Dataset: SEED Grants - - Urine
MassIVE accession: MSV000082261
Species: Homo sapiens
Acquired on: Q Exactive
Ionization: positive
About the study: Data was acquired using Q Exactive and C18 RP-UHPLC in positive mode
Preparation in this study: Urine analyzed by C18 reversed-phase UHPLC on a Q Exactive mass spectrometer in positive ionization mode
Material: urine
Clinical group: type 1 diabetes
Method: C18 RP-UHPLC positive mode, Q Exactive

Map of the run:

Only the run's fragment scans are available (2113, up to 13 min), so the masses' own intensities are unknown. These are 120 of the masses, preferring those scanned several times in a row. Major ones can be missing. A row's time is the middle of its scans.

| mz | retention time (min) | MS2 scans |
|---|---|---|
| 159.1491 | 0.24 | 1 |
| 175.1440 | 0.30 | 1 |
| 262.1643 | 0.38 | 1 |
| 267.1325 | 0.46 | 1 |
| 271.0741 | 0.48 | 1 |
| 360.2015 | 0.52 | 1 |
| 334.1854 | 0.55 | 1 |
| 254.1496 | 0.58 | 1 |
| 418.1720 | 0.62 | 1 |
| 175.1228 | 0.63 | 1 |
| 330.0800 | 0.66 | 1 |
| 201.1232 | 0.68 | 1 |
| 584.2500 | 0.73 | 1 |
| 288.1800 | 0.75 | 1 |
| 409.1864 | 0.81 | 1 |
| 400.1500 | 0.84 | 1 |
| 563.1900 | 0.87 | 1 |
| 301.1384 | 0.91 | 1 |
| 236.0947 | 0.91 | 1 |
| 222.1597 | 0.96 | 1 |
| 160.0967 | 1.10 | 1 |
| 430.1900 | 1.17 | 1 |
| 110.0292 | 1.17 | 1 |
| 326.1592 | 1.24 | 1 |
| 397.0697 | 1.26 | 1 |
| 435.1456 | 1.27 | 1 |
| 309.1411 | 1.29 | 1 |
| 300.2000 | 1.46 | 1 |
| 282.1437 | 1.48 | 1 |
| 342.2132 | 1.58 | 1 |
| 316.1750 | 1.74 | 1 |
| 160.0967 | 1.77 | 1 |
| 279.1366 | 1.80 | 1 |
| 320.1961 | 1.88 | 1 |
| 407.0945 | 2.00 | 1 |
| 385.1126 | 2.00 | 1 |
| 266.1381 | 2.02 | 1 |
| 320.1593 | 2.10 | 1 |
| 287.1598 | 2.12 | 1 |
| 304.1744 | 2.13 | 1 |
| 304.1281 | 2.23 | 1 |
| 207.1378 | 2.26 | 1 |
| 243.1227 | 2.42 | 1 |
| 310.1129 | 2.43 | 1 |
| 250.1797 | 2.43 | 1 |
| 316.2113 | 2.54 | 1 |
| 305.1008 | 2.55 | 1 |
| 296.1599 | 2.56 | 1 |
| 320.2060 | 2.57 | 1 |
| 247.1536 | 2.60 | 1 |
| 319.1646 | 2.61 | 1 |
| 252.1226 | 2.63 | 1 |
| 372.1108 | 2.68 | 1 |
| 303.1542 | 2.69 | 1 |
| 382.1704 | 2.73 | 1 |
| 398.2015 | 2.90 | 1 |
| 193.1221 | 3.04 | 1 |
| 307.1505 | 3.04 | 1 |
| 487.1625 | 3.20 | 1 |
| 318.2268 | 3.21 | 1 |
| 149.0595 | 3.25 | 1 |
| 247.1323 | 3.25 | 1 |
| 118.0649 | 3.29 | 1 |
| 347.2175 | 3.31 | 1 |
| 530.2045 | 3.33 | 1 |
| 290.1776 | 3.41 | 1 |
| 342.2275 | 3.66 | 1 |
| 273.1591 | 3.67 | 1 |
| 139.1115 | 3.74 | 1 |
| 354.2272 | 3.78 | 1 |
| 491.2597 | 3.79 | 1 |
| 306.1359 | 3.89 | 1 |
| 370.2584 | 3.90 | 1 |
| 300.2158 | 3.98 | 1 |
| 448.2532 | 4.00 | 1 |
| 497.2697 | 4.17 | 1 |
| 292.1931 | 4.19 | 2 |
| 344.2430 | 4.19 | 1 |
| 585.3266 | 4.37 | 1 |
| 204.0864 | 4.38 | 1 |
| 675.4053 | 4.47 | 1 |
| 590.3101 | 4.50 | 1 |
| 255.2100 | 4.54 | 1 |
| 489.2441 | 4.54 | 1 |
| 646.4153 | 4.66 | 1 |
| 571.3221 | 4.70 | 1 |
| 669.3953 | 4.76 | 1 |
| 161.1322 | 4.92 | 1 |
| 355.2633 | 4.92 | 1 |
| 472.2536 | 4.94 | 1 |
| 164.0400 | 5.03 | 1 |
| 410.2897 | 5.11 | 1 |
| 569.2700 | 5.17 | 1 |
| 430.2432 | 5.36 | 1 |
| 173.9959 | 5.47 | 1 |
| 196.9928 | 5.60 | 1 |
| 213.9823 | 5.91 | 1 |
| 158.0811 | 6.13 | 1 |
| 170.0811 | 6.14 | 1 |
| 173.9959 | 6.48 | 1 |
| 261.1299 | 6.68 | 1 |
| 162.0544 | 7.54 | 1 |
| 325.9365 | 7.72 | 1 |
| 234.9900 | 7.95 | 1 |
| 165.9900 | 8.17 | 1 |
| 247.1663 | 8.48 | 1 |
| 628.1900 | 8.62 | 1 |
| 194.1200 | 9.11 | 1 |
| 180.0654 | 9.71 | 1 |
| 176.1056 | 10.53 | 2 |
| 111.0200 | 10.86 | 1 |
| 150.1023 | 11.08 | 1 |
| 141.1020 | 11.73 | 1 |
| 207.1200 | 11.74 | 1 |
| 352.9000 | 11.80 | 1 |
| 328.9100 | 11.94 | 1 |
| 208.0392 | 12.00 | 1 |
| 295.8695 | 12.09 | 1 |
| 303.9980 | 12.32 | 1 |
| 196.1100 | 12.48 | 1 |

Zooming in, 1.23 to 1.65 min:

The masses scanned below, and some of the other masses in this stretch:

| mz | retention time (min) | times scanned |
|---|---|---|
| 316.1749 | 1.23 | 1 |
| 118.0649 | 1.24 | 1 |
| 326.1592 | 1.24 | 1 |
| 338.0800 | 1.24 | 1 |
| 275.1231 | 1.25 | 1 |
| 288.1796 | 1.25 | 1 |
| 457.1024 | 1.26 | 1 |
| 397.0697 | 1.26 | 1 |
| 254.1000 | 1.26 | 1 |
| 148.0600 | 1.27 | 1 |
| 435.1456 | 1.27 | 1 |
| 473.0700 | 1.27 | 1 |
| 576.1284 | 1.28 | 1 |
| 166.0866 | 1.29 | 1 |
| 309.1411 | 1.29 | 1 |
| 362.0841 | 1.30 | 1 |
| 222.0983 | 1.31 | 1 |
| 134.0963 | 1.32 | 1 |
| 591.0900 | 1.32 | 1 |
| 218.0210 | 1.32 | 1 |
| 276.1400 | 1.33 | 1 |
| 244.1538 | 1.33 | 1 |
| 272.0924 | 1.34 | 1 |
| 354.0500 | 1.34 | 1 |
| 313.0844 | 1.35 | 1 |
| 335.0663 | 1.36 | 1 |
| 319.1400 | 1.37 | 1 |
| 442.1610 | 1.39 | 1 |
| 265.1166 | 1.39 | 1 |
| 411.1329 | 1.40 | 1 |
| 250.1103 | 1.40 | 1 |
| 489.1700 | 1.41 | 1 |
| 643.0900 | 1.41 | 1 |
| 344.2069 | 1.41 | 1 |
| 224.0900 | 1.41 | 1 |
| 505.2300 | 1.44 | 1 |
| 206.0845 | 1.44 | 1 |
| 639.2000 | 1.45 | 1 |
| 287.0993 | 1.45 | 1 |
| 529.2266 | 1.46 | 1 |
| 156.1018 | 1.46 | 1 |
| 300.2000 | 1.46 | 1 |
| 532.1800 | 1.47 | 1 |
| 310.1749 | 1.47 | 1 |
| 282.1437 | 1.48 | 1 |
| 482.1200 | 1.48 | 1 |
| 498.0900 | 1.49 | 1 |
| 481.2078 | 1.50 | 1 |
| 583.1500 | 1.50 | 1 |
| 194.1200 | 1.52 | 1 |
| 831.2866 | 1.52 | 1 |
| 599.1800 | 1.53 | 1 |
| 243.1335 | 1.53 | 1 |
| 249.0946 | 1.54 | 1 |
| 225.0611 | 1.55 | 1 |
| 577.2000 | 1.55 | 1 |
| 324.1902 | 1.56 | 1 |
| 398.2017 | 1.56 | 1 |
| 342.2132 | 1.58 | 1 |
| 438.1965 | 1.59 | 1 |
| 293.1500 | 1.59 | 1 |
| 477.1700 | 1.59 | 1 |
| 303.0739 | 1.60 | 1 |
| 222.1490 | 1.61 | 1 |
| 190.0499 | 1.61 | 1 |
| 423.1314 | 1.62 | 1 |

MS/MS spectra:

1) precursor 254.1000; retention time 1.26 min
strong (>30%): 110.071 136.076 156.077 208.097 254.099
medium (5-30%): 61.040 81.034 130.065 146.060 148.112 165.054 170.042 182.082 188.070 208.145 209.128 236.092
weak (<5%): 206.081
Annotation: Ion formula C10H17NNaO5+; adduct and structure open. Another ion of the same compound would help confirm this.

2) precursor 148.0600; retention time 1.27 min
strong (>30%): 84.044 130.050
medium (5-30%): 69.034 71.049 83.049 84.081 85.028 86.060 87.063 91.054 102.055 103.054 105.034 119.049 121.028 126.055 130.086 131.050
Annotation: [M+H]+ of C5H9NO4; best candidate, uncertain: glutamic acid, NC(CCC(=O)O)C(=O)O. Estimated probability 0.56. Likely class: Carboxylic acids and derivatives.
Peak assignments: 130.050 = C5H8NO3+ loss of H2O; 102.055 = C4H8NO2+ loss of CH2O2; 86.060 = C4H8NO+ loss of CH2O3; 85.028 = C4H5O2+ loss of CH5NO2; 84.044 = C4H6NO+ loss of CH2O2 + H2O; 71.049 = C4H7O+ loss of CH3NO3; 69.034 = C4H5O+ loss of CH5NO3
Possible structures for C5H9NO4 [M+H]+ (probability): glutamic acid, NC(CCC(=O)O)C(=O)O, p=56%; other, p=44%

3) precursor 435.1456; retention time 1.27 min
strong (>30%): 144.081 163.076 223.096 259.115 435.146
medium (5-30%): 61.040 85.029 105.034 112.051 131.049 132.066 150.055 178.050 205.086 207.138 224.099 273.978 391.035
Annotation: Losses from the precursor: C6H8O6 to 259.115. By mass alone: 144.081 C10H10N+, 132.066 C5H10NO3+, 112.051 C4H6N3O+, 85.029 C4H5O2+.

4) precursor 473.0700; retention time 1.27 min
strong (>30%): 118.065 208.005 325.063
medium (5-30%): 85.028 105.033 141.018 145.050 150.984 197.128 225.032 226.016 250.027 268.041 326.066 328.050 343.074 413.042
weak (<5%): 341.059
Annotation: By mass alone: 145.050 C6H9O4+, 141.018 C6H5O4+, 118.065 C8H8N+, 85.028 C4H5O2+.

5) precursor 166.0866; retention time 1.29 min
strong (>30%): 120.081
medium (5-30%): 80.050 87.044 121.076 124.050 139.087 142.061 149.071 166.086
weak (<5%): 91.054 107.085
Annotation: Ion formula C9H12NO2+; adduct and structure open. Estimated probability 0.99.
Peak assignments: 166.086 = precursor; 120.081 = C8H10N+ loss of CH2O2; 107.085 = C8H11+ loss of CHNO2; 91.054 = C7H7+ loss of C2H5NO2; 87.044 = C4H7O2+ loss of C5H5N; 80.050 = C5H6N+ loss of C4H6O2
Possible structures for C9H8O2 [M+NH4]+ (probability): Cinnamic acid, O=C(O)C=Cc1ccccc1, p=26%; other, p=74%

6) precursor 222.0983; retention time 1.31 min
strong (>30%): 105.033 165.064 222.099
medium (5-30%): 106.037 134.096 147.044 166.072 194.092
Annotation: Ion formula C9H12N5O2+; adduct and structure open. Estimated probability 0.93. Likely class: Pteridines and derivatives.
Peak assignments: 222.099 = precursor; 166.072 = C6H8N5O+ loss of C3H4O; 165.064 = C6H7N5O+•

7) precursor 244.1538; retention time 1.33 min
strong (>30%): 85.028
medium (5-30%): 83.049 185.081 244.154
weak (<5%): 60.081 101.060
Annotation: Ion formula C12H22NO4+; adduct and structure open. Estimated probability 1.00. Likely class: Fatty Acyls.
Peak assignments: 244.154 = precursor; 185.081 = C9H13O4+ loss of C3H9N; 101.060 = C5H9O2+; 85.028 = C4H5O2+; 83.049 = C5H7O+; 60.081 = C3H10N+

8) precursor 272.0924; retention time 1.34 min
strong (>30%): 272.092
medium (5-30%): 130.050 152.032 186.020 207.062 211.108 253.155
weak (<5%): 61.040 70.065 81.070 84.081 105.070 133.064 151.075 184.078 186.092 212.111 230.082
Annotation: Likely formula C10H19NO4S ([M+Na]+, ion C10H19NNaO4S+). Estimated probability 0.90. Likely class: Carboxylic acids and derivatives.
Peak assignments: 272.092 = precursor; 230.082 = C8H17NNaO3S+ loss of C2H2O; 186.092 = C7H17NNaOS+ loss of C3H2O3; 186.020 = C5H9NNaO3S+ loss of C5H10O; 152.032 = C5H7NNaO3+; 151.075 = C9H11O2+; 133.064 = C9H9O+; 130.050 = C5H8NO3+; 105.070 = C8H9+; 84.081 = C5H10N+; 81.070 = C6H9+; 70.065 = C4H8N+
Possible structures for C10H19NO4S [M+Na]+ (probability): N-acetylfelinine*, CC(=O)NC(CSC(C)(C)CCO)C(=O)O, p=35%; CCCCC(O)SCC(NC(C)=O)C(=O)O (in silico), p=4%; other, p=61%

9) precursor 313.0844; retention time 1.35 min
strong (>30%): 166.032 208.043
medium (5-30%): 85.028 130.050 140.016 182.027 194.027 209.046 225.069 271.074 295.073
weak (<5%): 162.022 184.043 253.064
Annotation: [M+H]+ of C13H16N2O5S, probably Acetaminophen mercapturate, CC(=O)Nc1ccc(O)c(SCC(NC(C)=O)C(=O)O)c1. Estimated probability 0.75. Likely class: Carboxylic acids and derivatives.
Peak assignments: 295.073 = C13H15N2O4S+ loss of H2O; 271.074 = C11H15N2O4S+ loss of C2H2O; 253.064 = C11H13N2O3S+ loss of C2H4O2; 225.069 = C10H13N2O2S+ loss of C3H4O3; 208.043 = C10H10NO2S+; 194.027 = C9H8NO2S+; 184.043 = C8H10NO2S+ (*Sc1cc(NC(C)=O)ccc1O); 182.027 = C8H8NO2S+ (*Sc1cc(NC(C)=O)ccc1O); 166.032 = C8H8NOS+; 162.022 = C5H8NO3S+ (*SCC(NC(C)=O)C(=O)O); 140.016 = C6H6NOS+; 130.050 = C5H8NO3+ (*CC(NC(C)=O)C(=O)O); 85.028 = C4H5O2+
Possible structures for C13H16N2O5S [M+H]+ (probability): Acetaminophen mercapturate, CC(=O)Nc1ccc(O)c(SCC(NC(C)=O)C(=O)O)c1, p=75%; other, p=25%

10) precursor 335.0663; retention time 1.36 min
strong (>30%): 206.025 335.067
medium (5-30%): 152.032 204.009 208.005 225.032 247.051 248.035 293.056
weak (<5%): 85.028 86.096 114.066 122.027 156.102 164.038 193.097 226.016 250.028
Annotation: Comes out with scan 9, and the two masses fit one molecule, C13H16N2O5S, as [M+H]+ there and [M+Na]+ here. The ion is then C13H16N2NaO5S+.
Peak assignments: 335.067 = precursor; 293.056 = C11H14N2NaO4S+ loss of C2H2O; 250.028 = C10H11NaO4S+•; 248.035 = C10H11NNaO3S+ loss of C3H5NO2; 247.051 = C10H12N2NaO2S+ loss of C3H4O3; 226.016 = C9H8NO4S+; 225.032 = C9H9N2O3S+; 208.005 = C9H6NO3S+; 206.025 = C8H9NNaO2S+; 204.009 = C8H7NNaO2S+; 193.097 = C10H13N2O2+; 164.038 = C5H10NO3S+; 156.102 = C8H14NO2+; 152.032 = C5H7NNaO3+; 122.027 = C3H8NO2S+; 86.096 = C5H12N+; 85.028 = C4H5O2+
Possible structures for C13H16N2O5S [M+Na]+ (probability): Acetaminophen mercapturate, CC(=O)Nc1ccc(O)c(SCC(NC(C)=O)C(=O)O)c1, p=45%; other, p=55%

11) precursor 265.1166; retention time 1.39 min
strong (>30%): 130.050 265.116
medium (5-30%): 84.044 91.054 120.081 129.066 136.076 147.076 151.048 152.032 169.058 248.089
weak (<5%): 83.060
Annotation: C13H16N2O4, seen as [M+H]+. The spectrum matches Phenylacetylglutamine, C(=O)(O)C(CCC(N)=O)NC(=O)Cc1ccccc1 (MSI level 2). Class: Organic acids and derivatives > Carboxylic acids and derivatives.
Peak assignments: 265.116 = precursor; 147.076 = C5H11N2O3+ (*NC(CCC(N)=O)C(=O)O); 136.076 = C8H10NO+ (*NC(=O)Cc1ccccc1); 130.050 = C5H8NO3+ (*C(CCC(N)=O)C(=O)O); 129.066 = C5H9N2O2+; 91.054 = C7H7+ benzyl/tropylium; 84.044 = C4H6NO+; 83.060 = C4H7N2+

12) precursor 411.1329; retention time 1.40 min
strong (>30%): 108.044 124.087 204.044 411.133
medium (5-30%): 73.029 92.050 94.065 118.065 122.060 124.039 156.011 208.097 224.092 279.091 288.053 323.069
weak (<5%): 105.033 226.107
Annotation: Likely formula C17H22N4O6S ([M+H]+, ion C17H23N4O6S+). Estimated probability 0.96. Likely class: Benzene and substituted derivatives.
Peak assignments: 411.133 = precursor; 323.069 = C14H15N2O5S+ loss of C3H8N2O; 288.053 = C11H14NO6S+; 279.091 = C12H15N4O2S+; 226.107 = C11H16NO4+; 224.092 = C11H14NO4+; 208.097 = C11H14NO3+; 156.011 = C6H6NO2S+; 124.087 = C6H10N3+; 124.039 = C6H6NO2+; 122.060 = C7H8NO+; 118.065 = C8H8N+; 108.044 = C6H6NO+; 105.033 = C7H5O+; 94.065 = C6H8N+; 92.050 = C6H6N+; 73.029 = C3H5O2+
Possible structures for C17H22N4O6S [M+H]+ (probability): Cc1cc(C)nc(NS(=O)(=O)c2ccc(NC3OCC(O)C(O)C3O)cc2)n1 (in silico), p=22%; other, p=78%

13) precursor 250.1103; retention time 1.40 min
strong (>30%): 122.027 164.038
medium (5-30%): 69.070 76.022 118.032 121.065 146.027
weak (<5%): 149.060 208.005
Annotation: Appears at about the same time as scan 8, and the two masses fit one molecule, C10H19NO4S, as [M+Na]+ there and [M+H]+ here. That would make the ion C10H20NO4S+.
Peak assignments: 164.038 = C5H10NO3S+ loss of C5H10O; 149.060 = C9H9O2+; 146.027 = C5H8NO2S+; 122.027 = C3H8NO2S+; 121.065 = C8H9O+; 118.032 = C4H8NOS+; 76.022 = C2H6NS+; 69.070 = C5H9+
Possible structures for C10H19NO4S [M+H]+ (probability): N-acetylfelinine*, CC(=O)NC(CSC(C)(C)CCO)C(=O)O, p=18%; other, p=82%

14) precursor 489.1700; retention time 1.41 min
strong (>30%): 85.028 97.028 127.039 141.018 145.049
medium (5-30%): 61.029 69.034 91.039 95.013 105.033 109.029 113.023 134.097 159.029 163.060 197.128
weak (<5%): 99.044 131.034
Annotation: Likely formula C20H25NO12 ([M+NH4]+, ion C20H29N2O12+). Estimated probability 0.98. Likely class: Organooxygen compounds.
Peak assignments: 197.128 = C10H17N2O2+; 163.060 = C6H11O5+; 159.029 = C6H7O5+; 145.049 = C6H9O4+; 141.018 = C6H5O4+; 134.097 = C9H12N+; 131.034 = C5H7O4+; 127.039 = C6H7O3+; 113.023 = C5H5O3+; 109.029 = C6H5O2+; 105.033 = C7H5O+; 99.044 = C5H7O2+; 97.028 = C5H5O2+; 95.013 = C5H3O2+; 91.039 = C3H7O3+; 85.028 = C4H5O2+; 69.034 = C4H5O+; 61.029 = C2H5O2+

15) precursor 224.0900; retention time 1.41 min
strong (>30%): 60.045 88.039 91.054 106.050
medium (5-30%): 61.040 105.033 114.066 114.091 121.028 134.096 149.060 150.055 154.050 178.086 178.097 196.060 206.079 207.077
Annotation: Ion formula C11H14NO4+; adduct and structure open. Estimated probability 1.00. Likely class: Carboxylic acids and derivatives.
Peak assignments: 196.060 = C9H10NO4+ loss of C2H4; 178.086 = C10H12NO2+ loss of CH2O2; 154.050 = C7H8NO3+ loss of C4H6O; 150.055 = C8H8NO2+ loss of C3H6O2; 149.060 = C9H9O2+ loss of C2H5NO2; 134.096 = C9H12N+ loss of C2H2O4; 121.028 = C7H5O2+; 106.050 = C3H8NO3+; 105.033 = C7H5O+; 91.054 = C7H7+; 88.039 = C3H6NO2+; 60.045 = C2H6NO+

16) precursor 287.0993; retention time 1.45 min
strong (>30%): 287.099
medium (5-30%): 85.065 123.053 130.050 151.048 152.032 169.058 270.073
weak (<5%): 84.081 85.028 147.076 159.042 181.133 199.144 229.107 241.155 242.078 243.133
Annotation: Elutes with scan 11, and together they fit one molecule, C13H16N2O4, as [M+H]+ there and [M+Na]+ here. [M+Na]+ of C13H16N2O4; best candidate, uncertain: Phenylacetylglutamine, NC(=O)CCC(NC(=O)Cc1ccccc1)C(=O)O. Estimated probability 0.65. Likely class: Carboxylic acids and derivatives.
Peak assignments: 287.099 = precursor; 270.073 = C13H13NNaO4+ loss of NH3; 242.078 = C12H13NNaO3+ loss of CH3NO; 229.107 = C12H16NNaO2+•; 169.058 = C5H10N2NaO3+; 159.042 = C8H8NaO2+; 152.032 = C5H7NNaO3+; 151.048 = C5H8N2NaO2+; 147.076 = C5H11N2O3+; 130.050 = C5H8NO3+; 123.053 = C4H8N2NaO+; 85.065 = C5H9O+; 85.028 = C4H5O2+; 84.081 = C5H10N+
Possible structures for C13H16N2O4 [M+Na]+ (probability): Phenylacetylglutamine, NC(=O)CCC(NC(=O)Cc1ccccc1)C(=O)O, p=65%; other, p=35%

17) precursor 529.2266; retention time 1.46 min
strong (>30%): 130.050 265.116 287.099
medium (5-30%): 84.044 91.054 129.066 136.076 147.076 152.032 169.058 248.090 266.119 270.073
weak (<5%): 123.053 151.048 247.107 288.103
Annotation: Elutes with scan 11, and the two masses fit one molecule, C13H16N2O4, as [M+H]+ there and [2M+H]+ here. So this ion is probably C26H33N4O8+.
Peak assignments: 248.090 = C11H12N4O3+•; 247.107 = C13H15N2O3+; 147.076 = C5H11N2O3+; 136.076 = C8H10NO+; 130.050 = C5H8NO3+; 129.066 = C5H9N2O2+; 91.054 = C7H7+; 84.044 = C4H6NO+

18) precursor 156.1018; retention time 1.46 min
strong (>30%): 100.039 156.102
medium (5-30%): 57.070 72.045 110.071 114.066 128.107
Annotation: Ion formula C8H14NO2+; adduct and structure open. Estimated probability 0.99.
Peak assignments: 156.102 = precursor; 128.107 = C7H14NO+ loss of CO; 100.039 = C4H6NO2+ loss of C4H8; 72.045 = C3H6NO+ loss of C5H8O; 57.070 = C4H9+ loss of C4H5NO2

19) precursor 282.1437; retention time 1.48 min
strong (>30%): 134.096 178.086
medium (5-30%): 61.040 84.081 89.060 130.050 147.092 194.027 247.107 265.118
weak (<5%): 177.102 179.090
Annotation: Likely formula C13H16N2O4 ([M+NH4]+, ion C13H20N3O4+). Estimated probability 0.93. Likely class: Carboxylic acids and derivatives.
Peak assignments: 265.118 = C13H17N2O4+ loss of NH3; 247.107 = C13H15N2O3+ loss of H2O + NH3; 178.086 = C10H12NO2+; 177.102 = C10H13N2O+; 147.092 = C9H11N2+; 134.096 = C9H12N+; 130.050 = C5H8NO3+; 89.060 = C4H9O2+; 84.081 = C5H10N+

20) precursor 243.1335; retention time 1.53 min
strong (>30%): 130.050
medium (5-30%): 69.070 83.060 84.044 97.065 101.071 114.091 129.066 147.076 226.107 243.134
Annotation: Likely formula C11H18N2O4 ([M+H]+, ion C11H19N2O4+). Estimated probability 0.74. Likely class: Carboxylic acids and derivatives.
Peak assignments: 243.134 = precursor; 226.107 = C11H16NO4+ loss of NH3; 147.076 = C5H11N2O3+ loss of C6H8O; 130.050 = C5H8NO3+; 129.066 = C5H9N2O2+; 114.091 = C6H12NO+; 101.071 = C4H9N2O+; 97.065 = C6H9O+; 84.044 = C4H6NO+; 83.060 = C4H7N2+; 69.070 = C5H9+

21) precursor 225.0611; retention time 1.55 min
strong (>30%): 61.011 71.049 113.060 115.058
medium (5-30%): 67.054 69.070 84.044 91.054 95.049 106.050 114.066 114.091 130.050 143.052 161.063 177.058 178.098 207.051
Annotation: Likely formula C8H16O3S2 ([M+H]+, ion C8H17O3S2+). Estimated probability 0.77.
Peak assignments: 207.051 = C8H15O2S2+ loss of H2O; 177.058 = C7H13O3S+ loss of CH4S; 161.063 = C7H13O2S+ loss of CH4OS; 143.052 = C7H11OS+; 115.058 = C6H11S+; 113.060 = C6H9O2+; 95.049 = C6H7O+; 91.054 = C7H7+; 71.049 = C4H7O+; 69.070 = C5H9+; 67.054 = C5H7+; 61.011 = C2H5S+

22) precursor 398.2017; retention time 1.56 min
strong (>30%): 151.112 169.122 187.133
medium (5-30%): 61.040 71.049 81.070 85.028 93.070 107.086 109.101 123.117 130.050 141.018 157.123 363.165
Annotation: Likely formula C16H28O10 ([M+NH4]+, ion C16H32NO10+). Estimated probability 0.98.
Peak assignments: 363.165 = C16H27O9+ loss of H2O + NH3; 187.133 = C10H19O3+; 169.122 = C10H17O2+; 157.123 = C9H17O2+; 151.112 = C10H15O+; 141.018 = C6H5O4+; 123.117 = C9H15+; 109.101 = C8H13+; 107.086 = C8H11+; 93.070 = C7H9+; 85.028 = C4H5O2+; 81.070 = C6H9+; 71.049 = C4H7O+

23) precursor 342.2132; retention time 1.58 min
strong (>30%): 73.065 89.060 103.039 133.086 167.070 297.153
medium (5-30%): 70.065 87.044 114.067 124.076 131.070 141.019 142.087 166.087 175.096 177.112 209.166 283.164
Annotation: Ion formula probably C14H32NO8+. A better scan would help confirm this. Estimated probability 0.74.
Peak assignments: 297.153 = C12H25O8+ loss of C2H7N; 177.112 = C8H17O4+; 175.096 = C8H15O4+; 167.070 = C9H11O3+; 166.087 = C9H12NO2+; 141.019 = C6H5O4+; 133.086 = C6H13O3+; 131.070 = C6H11O3+; 103.039 = C4H7O3+; 89.060 = C4H9O2+; 87.044 = C4H7O2+; 73.065 = C4H9O+

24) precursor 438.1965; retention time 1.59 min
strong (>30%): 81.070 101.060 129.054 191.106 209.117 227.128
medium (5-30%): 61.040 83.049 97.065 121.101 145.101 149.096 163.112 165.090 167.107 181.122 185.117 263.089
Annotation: Likely formula C18H28O11 ([M+NH4]+, ion C18H32NO11+). Estimated probability 0.99.
Peak assignments: 227.128 = C12H19O4+; 209.117 = C12H17O3+; 191.106 = C12H15O2+; 185.117 = C10H17O3+; 181.122 = C11H17O2+; 167.107 = C10H15O2+; 165.090 = C10H13O2+; 163.112 = C11H15O+; 149.096 = C10H13O+; 145.101 = C11H13+; 129.054 = C6H9O3+; 121.101 = C9H13+; 101.060 = C5H9O2+; 97.065 = C6H9O+; 83.049 = C5H7O+; 81.070 = C6H9+

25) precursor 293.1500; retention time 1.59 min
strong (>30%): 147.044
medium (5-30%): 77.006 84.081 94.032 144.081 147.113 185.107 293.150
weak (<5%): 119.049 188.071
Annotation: Likely formula C15H20N2O4 ([M+H]+, ion C15H21N2O4+). Estimated probability 0.96.
Peak assignments: 293.150 = precursor; 188.071 = C11H10NO2+; 185.107 = C12H13N2+; 147.113 = C6H15N2O2+; 147.044 = C9H7O2+; 144.081 = C10H10N+; 119.049 = C8H7O+; 84.081 = C5H10N+

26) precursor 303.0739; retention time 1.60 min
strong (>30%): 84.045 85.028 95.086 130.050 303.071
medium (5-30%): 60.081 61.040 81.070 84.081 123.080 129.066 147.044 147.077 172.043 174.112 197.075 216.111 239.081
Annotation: [M+K]+ of C13H16N2O4; best candidate, uncertain: Phenylacetylglutamine, NC(=O)CCC(NC(=O)Cc1ccccc1)C(=O)O. Another ion of the same compound would help confirm this. Estimated probability 0.61.
Peak assignments: 303.071 = precursor; 147.077 = C5H11N2O3+; 147.044 = C9H7O2+; 130.050 = C5H8NO3+; 129.066 = C5H9N2O2+; 123.080 = C8H11O+; 95.086 = C7H11+; 85.028 = C4H5O2+; 84.081 = C5H10N+; 84.045 = C4H6NO+; 81.070 = C6H9+; 60.081 = C3H10N+

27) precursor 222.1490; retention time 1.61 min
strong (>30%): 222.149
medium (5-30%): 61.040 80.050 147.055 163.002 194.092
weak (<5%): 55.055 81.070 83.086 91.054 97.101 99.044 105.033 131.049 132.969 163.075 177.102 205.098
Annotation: [M]+ of C13H20NO2, probably 8-pyridin-1-ium-1-yloctanoic acid, O=C(O)CCCCCCC[n+]1ccccc1.

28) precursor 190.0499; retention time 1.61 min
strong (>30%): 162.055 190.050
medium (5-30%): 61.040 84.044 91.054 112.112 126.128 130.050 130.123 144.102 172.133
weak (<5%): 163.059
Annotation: Likely formula C10H7NO3 ([M+H]+, ion C10H8NO3+). Estimated probability 0.85.
Peak assignments: 190.050 = precursor; 162.055 = C9H8NO2+ loss of CO; 91.054 = C7H7+ loss of C3HNO3
Possible structures for C10H7NO3 [M+H]+ (probability): Kynurenic acid, O=C(O)c1cc(=O)c2ccccc2[nH]1, p=35%; 8-hydroxy-2-quinolinecarboxylic acid, O=C(O)c1ccc2cccc(O)c2n1, p=4%; other, p=61%

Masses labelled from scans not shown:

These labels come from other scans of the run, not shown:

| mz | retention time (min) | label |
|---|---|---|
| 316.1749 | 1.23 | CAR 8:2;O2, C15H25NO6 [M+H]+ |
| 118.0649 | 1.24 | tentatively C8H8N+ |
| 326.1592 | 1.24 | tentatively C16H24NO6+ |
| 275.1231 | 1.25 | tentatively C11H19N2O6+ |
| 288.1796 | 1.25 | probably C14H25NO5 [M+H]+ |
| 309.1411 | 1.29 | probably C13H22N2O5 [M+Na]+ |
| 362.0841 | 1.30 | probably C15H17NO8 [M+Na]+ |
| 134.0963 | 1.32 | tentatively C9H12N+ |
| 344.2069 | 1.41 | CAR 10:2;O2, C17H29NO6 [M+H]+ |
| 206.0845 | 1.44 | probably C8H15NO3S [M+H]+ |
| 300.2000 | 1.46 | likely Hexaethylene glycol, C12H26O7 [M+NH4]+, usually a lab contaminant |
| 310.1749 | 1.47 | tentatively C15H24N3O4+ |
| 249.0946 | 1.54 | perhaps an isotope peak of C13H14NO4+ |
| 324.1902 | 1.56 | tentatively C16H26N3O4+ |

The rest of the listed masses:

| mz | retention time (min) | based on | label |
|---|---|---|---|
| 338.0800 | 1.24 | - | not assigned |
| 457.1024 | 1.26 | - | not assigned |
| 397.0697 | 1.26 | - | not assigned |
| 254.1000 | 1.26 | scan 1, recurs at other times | probably C10H17NNaO5+ (perhaps background, or a peak's tail) |
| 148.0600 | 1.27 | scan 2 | tentatively glutamic acid, C5H9NO4 [M+H]+ |
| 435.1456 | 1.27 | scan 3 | not assigned |
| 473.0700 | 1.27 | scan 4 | not assigned |
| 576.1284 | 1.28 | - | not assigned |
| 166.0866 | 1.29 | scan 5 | C9H12NO2+ |
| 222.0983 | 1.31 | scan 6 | C9H12N5O2+ |
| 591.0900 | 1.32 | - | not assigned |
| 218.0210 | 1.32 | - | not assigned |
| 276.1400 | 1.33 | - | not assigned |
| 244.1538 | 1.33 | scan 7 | C12H22NO4+ |
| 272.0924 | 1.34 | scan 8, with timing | probably [M+Na]+ of the molecule that gives 250.1103 (C10H19NO4S) |
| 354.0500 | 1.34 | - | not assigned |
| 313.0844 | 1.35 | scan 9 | likely Acetaminophen mercapturate, C13H16N2O5S [M+H]+ |
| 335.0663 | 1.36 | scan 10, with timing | probably [M+Na]+ of the molecule that gives 313.0844 (likely Acetaminophen mercapturate) |
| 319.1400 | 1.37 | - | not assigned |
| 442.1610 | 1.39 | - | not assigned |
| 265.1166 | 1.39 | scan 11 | putatively Phenylacetylglutamine, C13H16N2O4 [M+H]+ |
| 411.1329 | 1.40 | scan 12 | probably C17H22N4O6S [M+H]+ |
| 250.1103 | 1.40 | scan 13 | probably C10H19NO4S [M+H]+ |
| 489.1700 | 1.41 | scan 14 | probably C20H25NO12 [M+NH4]+ |
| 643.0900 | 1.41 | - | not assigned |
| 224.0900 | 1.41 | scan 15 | C11H14NO4+ |
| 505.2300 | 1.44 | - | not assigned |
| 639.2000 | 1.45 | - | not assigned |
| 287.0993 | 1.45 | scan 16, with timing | probably [M+Na]+ of the molecule that gives 265.1166 (putatively Phenylacetylglutamine) |
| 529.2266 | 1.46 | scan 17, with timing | probably [2M+H]+ of the molecule that gives 265.1166 (putatively Phenylacetylglutamine) |
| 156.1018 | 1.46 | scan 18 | C8H14NO2+ |
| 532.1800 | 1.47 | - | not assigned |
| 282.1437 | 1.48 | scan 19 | probably C13H16N2O4 [M+NH4]+ |
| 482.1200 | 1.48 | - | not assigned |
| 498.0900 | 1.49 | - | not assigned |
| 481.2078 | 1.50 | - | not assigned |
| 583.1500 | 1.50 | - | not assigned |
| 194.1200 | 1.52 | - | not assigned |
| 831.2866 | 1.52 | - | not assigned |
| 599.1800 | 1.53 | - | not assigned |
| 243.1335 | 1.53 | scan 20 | probably C11H18N2O4 [M+H]+ |
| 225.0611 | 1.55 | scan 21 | probably C8H16O3S2 [M+H]+ |
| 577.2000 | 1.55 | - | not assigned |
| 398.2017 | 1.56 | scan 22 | probably C16H28O10 [M+NH4]+ |
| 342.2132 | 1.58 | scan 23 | tentatively C14H32NO8+ |
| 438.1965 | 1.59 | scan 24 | probably C18H28O11 [M+NH4]+ |
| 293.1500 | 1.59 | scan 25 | probably C15H20N2O4 [M+H]+ |
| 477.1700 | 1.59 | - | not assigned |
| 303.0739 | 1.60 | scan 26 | tentatively Phenylacetylglutamine, C13H16N2O4 [M+K]+ |
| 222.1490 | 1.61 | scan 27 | likely 8-pyridin-1-ium-1-yloctanoic acid, C13H20NO2 [M]+ |
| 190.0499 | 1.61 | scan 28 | probably C10H7NO3 [M+H]+ |
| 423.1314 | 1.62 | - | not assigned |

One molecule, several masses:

- At 1.35 min, 2 masses probably come from one molecule, likely Acetaminophen mercapturate (C13H16N2O5S): 313.0844 [M+H]+ and 335.0663 [M+Na]+.
- At 1.39 min, 3 masses probably come from one molecule, putatively Phenylacetylglutamine (C13H16N2O4): 265.1166 [M+H]+, 287.0993 [M+Na]+ and 529.2266 [2M+H]+.
- At 1.40 min, 2 masses probably come from one molecule, C10H19NO4S: 250.1103 [M+H]+ and 272.0924 [M+Na]+.